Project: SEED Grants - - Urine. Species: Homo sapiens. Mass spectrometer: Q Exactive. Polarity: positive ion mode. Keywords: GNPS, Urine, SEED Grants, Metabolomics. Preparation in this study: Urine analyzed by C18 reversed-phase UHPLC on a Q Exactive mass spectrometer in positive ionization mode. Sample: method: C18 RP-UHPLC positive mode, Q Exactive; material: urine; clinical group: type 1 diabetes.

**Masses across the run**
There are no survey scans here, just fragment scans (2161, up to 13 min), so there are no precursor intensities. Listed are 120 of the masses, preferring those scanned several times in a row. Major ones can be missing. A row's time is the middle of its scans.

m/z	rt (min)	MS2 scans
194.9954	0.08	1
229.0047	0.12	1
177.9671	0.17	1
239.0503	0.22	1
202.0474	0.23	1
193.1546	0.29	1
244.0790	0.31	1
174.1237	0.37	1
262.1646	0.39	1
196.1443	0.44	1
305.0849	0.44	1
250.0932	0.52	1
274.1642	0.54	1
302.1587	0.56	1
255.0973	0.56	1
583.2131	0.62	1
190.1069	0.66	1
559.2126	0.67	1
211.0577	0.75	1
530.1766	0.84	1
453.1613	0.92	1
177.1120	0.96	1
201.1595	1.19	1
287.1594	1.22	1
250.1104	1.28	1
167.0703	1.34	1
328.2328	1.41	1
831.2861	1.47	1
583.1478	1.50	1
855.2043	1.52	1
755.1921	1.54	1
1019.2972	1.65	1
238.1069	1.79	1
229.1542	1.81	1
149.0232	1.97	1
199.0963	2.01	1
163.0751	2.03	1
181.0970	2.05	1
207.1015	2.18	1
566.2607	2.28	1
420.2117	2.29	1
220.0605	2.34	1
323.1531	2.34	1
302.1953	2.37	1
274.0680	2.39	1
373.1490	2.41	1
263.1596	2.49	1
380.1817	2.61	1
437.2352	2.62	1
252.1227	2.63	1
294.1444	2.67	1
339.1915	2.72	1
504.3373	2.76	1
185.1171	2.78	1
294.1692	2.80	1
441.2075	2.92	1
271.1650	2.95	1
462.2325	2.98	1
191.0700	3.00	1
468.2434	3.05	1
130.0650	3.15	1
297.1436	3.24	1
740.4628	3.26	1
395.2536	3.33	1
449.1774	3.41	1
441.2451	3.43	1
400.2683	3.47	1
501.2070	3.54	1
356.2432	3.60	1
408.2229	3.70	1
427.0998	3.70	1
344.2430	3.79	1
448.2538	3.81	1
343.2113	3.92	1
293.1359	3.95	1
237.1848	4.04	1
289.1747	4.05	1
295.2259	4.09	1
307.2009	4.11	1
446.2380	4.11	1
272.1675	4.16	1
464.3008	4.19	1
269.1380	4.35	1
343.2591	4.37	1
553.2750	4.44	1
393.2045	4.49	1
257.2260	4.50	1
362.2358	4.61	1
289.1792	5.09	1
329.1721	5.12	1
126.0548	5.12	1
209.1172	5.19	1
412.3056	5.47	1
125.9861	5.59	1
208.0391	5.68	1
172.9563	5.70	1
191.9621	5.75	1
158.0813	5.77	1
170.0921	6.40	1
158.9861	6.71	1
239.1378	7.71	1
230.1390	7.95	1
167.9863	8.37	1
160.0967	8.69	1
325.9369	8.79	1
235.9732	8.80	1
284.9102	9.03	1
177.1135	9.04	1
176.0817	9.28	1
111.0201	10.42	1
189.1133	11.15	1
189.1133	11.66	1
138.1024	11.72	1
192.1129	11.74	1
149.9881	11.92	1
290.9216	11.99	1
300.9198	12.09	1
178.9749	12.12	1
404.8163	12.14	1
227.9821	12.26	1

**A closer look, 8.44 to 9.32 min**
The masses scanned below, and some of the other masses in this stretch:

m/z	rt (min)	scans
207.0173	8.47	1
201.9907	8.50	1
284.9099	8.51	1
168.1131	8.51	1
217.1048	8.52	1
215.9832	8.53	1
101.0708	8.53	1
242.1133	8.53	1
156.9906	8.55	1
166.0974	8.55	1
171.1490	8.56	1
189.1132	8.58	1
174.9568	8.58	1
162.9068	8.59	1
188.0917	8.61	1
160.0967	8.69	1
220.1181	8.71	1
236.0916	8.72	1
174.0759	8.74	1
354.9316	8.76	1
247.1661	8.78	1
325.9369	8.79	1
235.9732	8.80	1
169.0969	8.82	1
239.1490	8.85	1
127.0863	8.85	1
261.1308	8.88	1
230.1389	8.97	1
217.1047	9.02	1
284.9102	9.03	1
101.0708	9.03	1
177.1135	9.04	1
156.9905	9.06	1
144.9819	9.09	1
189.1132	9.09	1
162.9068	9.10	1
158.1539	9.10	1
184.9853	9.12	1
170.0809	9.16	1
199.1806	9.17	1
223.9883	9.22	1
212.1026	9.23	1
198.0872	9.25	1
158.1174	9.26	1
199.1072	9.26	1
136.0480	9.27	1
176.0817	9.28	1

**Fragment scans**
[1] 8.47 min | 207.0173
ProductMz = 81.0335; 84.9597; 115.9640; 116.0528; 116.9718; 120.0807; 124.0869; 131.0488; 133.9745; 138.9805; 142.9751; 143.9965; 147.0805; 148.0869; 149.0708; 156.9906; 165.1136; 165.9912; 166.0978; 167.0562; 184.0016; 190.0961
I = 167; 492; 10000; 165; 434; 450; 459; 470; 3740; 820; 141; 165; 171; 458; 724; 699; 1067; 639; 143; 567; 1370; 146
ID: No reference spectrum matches. No confident formula.

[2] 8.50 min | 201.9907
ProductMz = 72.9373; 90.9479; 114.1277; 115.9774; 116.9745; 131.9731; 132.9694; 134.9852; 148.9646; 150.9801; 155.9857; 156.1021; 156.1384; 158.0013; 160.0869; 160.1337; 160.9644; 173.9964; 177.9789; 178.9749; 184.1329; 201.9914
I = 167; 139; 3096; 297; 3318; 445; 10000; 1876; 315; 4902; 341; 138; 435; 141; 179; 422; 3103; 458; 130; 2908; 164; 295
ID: Reads as inorganic or metal-containing ion.

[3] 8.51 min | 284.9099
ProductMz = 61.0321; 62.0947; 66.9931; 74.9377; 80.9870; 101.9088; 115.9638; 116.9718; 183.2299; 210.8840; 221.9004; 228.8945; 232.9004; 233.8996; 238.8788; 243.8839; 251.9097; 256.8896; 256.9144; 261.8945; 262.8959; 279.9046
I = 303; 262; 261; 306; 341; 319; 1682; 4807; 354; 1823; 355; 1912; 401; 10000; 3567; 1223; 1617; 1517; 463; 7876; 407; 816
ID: Reads as inorganic or metal-containing ion.

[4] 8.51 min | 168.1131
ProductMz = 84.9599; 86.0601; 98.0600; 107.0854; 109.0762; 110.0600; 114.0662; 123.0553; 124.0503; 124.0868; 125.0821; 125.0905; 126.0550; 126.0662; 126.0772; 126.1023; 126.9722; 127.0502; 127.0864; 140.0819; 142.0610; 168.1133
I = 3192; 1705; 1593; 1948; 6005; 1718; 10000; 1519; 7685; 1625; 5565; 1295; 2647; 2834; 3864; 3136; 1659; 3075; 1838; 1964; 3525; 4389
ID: C8H14N3O+; most likely C8H13N3O as [M+H]+. No structure assigned.
Assigned peaks:
  168.1133 precursor
  140.0819 C6H10N3O+ (loss of C2H4)
  127.0864 C6H11N2O+ (loss of C2H3N)
  126.1023 C6H12N3+ (loss of C2H2O)
  126.0662 C5H8N3O+ (loss of C3H6)
  124.0868 C6H10N3+ (loss of C2H4O)
  124.0503 C5H6N3O+ (loss of C3H8)
  123.0553 C6H7N2O+ (loss of C2H7N)
  114.0662 C4H8N3O+ (loss of C4H6)
  110.0600 C6H8NO+ (loss of C2H6N2)
  109.0762 C6H9N2+ (loss of C2H5NO)
  98.0600 C5H8NO+ (loss of C3H6N2)
  86.0601 C4H8NO+ (loss of C4H6N2)
Ranked candidates for C8H13N3O [M+H]+:
  0.11 CC(=O)N(C)CCc1c[nH]cn1 (in silico)
  0.89 other

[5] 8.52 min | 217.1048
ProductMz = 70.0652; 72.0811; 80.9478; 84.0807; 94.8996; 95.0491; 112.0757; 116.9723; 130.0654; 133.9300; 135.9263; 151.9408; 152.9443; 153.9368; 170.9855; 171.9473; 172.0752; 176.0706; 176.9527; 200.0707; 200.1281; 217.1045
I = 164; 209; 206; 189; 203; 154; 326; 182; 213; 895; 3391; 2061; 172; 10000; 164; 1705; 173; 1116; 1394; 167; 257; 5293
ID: Reads as inorganic or metal-containing ion.

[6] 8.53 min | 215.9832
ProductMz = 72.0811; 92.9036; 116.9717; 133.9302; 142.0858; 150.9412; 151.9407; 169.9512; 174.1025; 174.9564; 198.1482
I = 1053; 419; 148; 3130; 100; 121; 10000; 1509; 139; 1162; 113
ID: Reads as inorganic or metal-containing ion.

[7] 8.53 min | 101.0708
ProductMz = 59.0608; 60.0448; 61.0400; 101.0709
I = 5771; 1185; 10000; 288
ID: Ion formula probably C4H9N2O+.
Assigned peaks:
  101.0709 precursor
  60.0448 C2H6NO+ (loss of C2H3N)
  59.0608 C2H7N2+ (loss of C2H2O)

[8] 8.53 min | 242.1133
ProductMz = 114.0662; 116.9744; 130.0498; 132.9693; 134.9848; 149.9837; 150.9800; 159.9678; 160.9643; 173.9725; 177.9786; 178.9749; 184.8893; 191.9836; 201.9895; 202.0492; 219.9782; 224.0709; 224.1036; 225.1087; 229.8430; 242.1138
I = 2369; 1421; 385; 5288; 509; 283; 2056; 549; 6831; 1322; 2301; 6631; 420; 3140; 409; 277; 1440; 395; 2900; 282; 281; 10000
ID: Reads as inorganic or metal-containing ion.

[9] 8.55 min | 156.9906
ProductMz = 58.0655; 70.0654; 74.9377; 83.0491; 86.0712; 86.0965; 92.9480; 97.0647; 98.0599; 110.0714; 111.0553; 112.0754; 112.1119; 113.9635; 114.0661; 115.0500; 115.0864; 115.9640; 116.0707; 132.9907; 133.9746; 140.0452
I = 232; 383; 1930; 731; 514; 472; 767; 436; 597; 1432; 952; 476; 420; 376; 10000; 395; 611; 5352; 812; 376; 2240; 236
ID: Reads as inorganic or metal-containing ion. This scan alone may not settle the call.

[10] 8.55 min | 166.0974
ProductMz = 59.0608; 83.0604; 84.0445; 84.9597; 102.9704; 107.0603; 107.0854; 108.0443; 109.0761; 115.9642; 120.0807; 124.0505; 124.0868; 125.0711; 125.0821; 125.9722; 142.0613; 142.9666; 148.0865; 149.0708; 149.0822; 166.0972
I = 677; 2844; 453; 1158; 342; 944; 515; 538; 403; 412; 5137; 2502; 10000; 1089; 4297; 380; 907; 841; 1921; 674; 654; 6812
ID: C8H12N3O+; most likely C8H11N3O as [M+H]+. No structure assigned.
Assigned peaks:
  166.0972 precursor
  149.0708 C8H9N2O+ (loss of NH3)
  148.0865 C8H10N3+ (loss of H2O)
  125.0711 C6H9N2O+ (loss of C2H3N)
  124.0868 C6H10N3+ (loss of C2H2O)
  124.0505 C5H6N3O+ (loss of C3H6)
  109.0761 C6H9N2+ (loss of C2H3NO)
  108.0443 C6H6NO+ (loss of C2H6N2)
  107.0603 C6H7N2+ (loss of C2H5NO)
  84.0445 C4H6NO+ (loss of C4H6N2)
  83.0604 C4H7N2+ (loss of C4H5NO)
  59.0608 C2H7N2+
Ranked candidates for C8H11N3O [M+H]+:
  0.10 N-(4,6-dimethylpyrimidin-2-yl)acetamide, CC(=O)Nc1nc(C)cc(C)n1
  0.90 other

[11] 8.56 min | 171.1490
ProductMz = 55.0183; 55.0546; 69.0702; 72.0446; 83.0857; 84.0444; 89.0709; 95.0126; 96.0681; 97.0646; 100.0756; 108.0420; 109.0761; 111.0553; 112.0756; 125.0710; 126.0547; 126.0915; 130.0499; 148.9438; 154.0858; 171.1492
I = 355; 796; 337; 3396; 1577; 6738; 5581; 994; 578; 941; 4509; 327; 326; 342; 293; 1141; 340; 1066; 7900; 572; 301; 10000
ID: The ion is C9H19N2O+.
Assigned peaks:
  171.1492 precursor
  126.0915 C7H12NO+ (loss of C2H7N)
  109.0761 C6H9N2+
  100.0756 C5H10NO+ (loss of C4H9N)
  97.0646 C6H9O+ (loss of C3H10N2)
  89.0709 C3H9N2O+ (loss of C6H10)
  84.0444 C4H6NO+ (loss of C5H13N)
  83.0857 C6H11+ (loss of C3H8N2O)
  72.0446 C3H6NO+ (loss of C6H13N)
  69.0702 C5H9+
  55.0546 C4H7+
  55.0183 C3H3O+

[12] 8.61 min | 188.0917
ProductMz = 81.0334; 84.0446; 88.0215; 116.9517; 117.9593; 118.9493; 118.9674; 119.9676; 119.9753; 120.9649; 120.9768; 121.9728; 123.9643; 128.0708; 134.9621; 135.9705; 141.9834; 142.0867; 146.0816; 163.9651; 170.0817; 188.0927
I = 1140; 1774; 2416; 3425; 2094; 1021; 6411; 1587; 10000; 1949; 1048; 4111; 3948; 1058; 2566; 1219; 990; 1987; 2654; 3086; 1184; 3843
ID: Ion formula probably C8H14NO4+. Much of the strong signal is not assigned to this ion.

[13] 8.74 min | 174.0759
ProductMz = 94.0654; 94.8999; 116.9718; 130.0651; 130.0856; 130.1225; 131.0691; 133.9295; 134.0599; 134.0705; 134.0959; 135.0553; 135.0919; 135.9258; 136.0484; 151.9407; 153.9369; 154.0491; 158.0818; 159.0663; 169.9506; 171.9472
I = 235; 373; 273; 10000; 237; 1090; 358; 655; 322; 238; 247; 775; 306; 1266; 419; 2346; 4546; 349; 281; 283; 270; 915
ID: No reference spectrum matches. No confident formula.

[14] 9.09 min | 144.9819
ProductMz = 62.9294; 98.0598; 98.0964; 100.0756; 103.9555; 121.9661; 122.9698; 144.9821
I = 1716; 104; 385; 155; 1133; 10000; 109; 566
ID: Reads as inorganic or metal-containing ion.

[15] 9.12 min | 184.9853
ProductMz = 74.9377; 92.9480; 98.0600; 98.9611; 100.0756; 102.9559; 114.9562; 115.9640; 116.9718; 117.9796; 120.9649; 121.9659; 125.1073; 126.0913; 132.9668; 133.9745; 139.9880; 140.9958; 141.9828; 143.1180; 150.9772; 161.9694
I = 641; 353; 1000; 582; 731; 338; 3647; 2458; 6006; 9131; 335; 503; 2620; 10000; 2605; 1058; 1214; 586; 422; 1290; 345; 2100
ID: Reads as inorganic or metal-containing ion.

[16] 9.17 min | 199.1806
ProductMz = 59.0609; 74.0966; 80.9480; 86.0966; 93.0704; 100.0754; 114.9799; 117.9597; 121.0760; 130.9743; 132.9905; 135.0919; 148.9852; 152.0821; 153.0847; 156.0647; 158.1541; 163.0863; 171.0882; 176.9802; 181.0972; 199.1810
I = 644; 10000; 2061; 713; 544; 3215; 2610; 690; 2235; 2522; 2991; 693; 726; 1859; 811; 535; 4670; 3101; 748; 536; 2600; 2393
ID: Ion formula probably C11H23N2O+.

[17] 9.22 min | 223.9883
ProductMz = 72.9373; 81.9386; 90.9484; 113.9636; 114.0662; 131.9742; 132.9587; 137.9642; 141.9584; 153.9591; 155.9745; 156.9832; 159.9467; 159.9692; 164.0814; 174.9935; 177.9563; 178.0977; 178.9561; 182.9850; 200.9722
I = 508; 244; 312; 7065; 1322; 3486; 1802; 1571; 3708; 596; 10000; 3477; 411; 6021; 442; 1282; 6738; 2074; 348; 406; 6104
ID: Reads as inorganic or metal-containing ion.

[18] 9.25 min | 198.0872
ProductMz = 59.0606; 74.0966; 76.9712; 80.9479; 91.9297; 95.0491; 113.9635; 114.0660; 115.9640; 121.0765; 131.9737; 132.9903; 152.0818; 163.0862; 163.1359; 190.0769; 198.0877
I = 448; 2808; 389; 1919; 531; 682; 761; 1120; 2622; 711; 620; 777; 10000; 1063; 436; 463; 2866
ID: [M+H]+ of C8H11N3O3, probably N-Acetylhistidine, CC(=O)NC(Cc1cnc[nH]1)C(=O)O.
Assigned peaks:
  198.0877 precursor
  152.0818 C7H10N3O+ (loss of CH2O2)
  121.0765 C7H9N2+ (loss of CH3NO3)
  114.0660 C4H8N3O+ (loss of C4H4O2)
  95.0491 C6H7O+
  59.0606 C2H7N2+
Ranked candidates for C8H11N3O3 [M+H]+:
  0.70 N-Acetylhistidine, CC(=O)NC(Cc1cnc[nH]1)C(=O)O
  0.06 2-[(1,5-dimethylpyrazole-3-carbonyl)amino]acetic acid, Cc1cc(C(=O)NCC(=O)O)nn1C
  0.24 other

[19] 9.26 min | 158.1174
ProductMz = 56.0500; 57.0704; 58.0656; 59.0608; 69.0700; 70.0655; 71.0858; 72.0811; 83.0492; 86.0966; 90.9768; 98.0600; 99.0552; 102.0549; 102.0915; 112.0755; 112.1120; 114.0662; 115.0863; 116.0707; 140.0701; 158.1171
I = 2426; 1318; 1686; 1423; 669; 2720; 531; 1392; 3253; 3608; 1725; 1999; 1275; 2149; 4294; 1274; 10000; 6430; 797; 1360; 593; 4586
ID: C8H16NO2+; most likely C8H15NO2 as [M+H]+. No structure assigned.
Assigned peaks:
  158.1171 precursor
  112.1120 C7H14N+ (loss of CH2O2)
  112.0755 C6H10NO+ (loss of C2H6O)
  102.0915 C5H12NO+ (loss of C3H4O)
  102.0549 C4H8NO2+ (loss of C4H8)
  98.0600 C5H8NO+ (loss of C3H8O)
  86.0966 C5H12N+ (loss of C3H4O2)
  83.0492 C5H7O+ (loss of C3H9NO)
  72.0811 C4H10N+ (loss of C4H6O2)
  71.0858 C5H11+ (loss of C3H5NO2)
  70.0655 C4H8N+ (loss of C4H8O2)
  69.0700 C5H9+ (loss of C3H7NO2)
  58.0656 C3H8N+
  57.0704 C4H9+
  56.0500 C3H6N+

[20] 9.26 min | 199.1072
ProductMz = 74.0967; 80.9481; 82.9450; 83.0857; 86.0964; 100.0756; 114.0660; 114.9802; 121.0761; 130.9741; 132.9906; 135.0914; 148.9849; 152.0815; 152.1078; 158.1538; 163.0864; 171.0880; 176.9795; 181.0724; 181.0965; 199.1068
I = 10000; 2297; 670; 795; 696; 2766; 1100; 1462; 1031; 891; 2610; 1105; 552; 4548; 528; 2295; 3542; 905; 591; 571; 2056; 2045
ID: C9H15N2O3+; most likely C9H14N2O3 as [M+H]+. No structure assigned.
Assigned peaks:
  199.1068 precursor
  181.0965 C9H13N2O2+ (loss of H2O)
  163.0864 C9H11N2O+ (loss of 2 H2O)
  135.0914 C8H11N2+ (loss of CH2O2 + H2O)
  121.0761 C7H9N2+ (loss of C2H6O3)
  100.0756 C5H10NO+ (loss of C4H5NO2)
  86.0964 C5H12N+
  83.0857 C6H11+
  74.0967 C4H12N+
Ranked candidates for C9H14N2O3 [M+H]+:
  0.49 2-Methyl-3-(2',3',4'-trihydroxybutyl)pyrazine, Cc1nccnc1CC(O)C(O)CO
  0.51 other

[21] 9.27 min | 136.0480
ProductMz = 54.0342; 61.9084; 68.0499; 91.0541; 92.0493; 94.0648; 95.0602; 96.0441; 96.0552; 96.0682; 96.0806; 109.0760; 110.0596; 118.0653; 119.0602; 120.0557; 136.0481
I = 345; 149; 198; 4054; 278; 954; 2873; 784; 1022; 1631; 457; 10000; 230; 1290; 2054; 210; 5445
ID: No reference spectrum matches. No confident formula. Fragments with one fitting formula: 96.0552 C4H6N3+.

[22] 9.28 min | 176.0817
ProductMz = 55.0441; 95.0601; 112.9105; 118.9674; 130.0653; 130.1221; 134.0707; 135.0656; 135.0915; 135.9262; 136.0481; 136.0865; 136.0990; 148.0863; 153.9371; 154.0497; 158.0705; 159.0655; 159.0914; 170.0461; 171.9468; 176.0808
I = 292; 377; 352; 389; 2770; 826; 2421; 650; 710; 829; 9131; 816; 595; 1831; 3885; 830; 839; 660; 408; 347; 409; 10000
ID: The ion is C9H10N3O+. This scan alone may not settle the call.

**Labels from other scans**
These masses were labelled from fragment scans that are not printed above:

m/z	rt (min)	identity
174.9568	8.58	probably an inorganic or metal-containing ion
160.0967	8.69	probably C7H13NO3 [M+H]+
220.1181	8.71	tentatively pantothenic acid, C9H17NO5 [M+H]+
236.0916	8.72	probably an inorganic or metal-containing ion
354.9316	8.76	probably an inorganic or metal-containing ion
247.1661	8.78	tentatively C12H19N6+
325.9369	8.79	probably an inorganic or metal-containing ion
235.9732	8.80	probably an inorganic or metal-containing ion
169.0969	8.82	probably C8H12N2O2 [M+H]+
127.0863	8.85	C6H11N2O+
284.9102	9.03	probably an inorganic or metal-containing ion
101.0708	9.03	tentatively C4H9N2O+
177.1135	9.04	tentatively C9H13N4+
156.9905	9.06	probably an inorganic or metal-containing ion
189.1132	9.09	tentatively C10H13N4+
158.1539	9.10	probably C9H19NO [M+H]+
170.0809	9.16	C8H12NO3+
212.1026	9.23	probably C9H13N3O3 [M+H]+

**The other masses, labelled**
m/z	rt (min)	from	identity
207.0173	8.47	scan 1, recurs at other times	unassigned (perhaps background, or a peak's tail)
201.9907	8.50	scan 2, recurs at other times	probably an inorganic or metal-containing ion (perhaps background, or a peak's tail)
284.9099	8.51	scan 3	probably an inorganic or metal-containing ion
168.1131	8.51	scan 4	probably C8H13N3O [M+H]+
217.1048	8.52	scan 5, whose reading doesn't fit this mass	unassigned
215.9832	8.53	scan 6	probably an inorganic or metal-containing ion
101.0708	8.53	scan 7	tentatively C4H9N2O+
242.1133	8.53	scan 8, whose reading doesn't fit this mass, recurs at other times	unassigned (perhaps background, or a peak's tail)
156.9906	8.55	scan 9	probably an inorganic or metal-containing ion
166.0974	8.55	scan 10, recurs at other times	probably C8H11N3O [M+H]+ (perhaps background, or a peak's tail)
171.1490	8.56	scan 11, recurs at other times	C9H19N2O+ (perhaps background, or a peak's tail)
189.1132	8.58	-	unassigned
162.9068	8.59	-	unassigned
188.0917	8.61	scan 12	tentatively C8H14NO4+ (the spectrum may be mixed)
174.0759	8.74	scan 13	unassigned
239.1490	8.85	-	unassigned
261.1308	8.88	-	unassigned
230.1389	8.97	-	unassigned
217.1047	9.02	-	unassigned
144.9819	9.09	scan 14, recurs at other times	probably an inorganic or metal-containing ion (perhaps background, or a peak's tail)
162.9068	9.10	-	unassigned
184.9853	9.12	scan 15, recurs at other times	probably an inorganic or metal-containing ion (perhaps background, or a peak's tail)
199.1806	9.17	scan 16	tentatively C11H23N2O+
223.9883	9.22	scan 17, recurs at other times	probably an inorganic or metal-containing ion (perhaps background, or a peak's tail)
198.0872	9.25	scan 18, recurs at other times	likely N-Acetylhistidine, C8H11N3O3 [M+H]+ (perhaps background, or a peak's tail)
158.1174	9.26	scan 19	probably C8H15NO2 [M+H]+
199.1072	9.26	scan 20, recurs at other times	probably C9H14N2O3 [M+H]+ (perhaps background, or a peak's tail)
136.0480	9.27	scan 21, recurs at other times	unassigned (perhaps background, or a peak's tail)
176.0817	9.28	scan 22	probably C9H10N3O+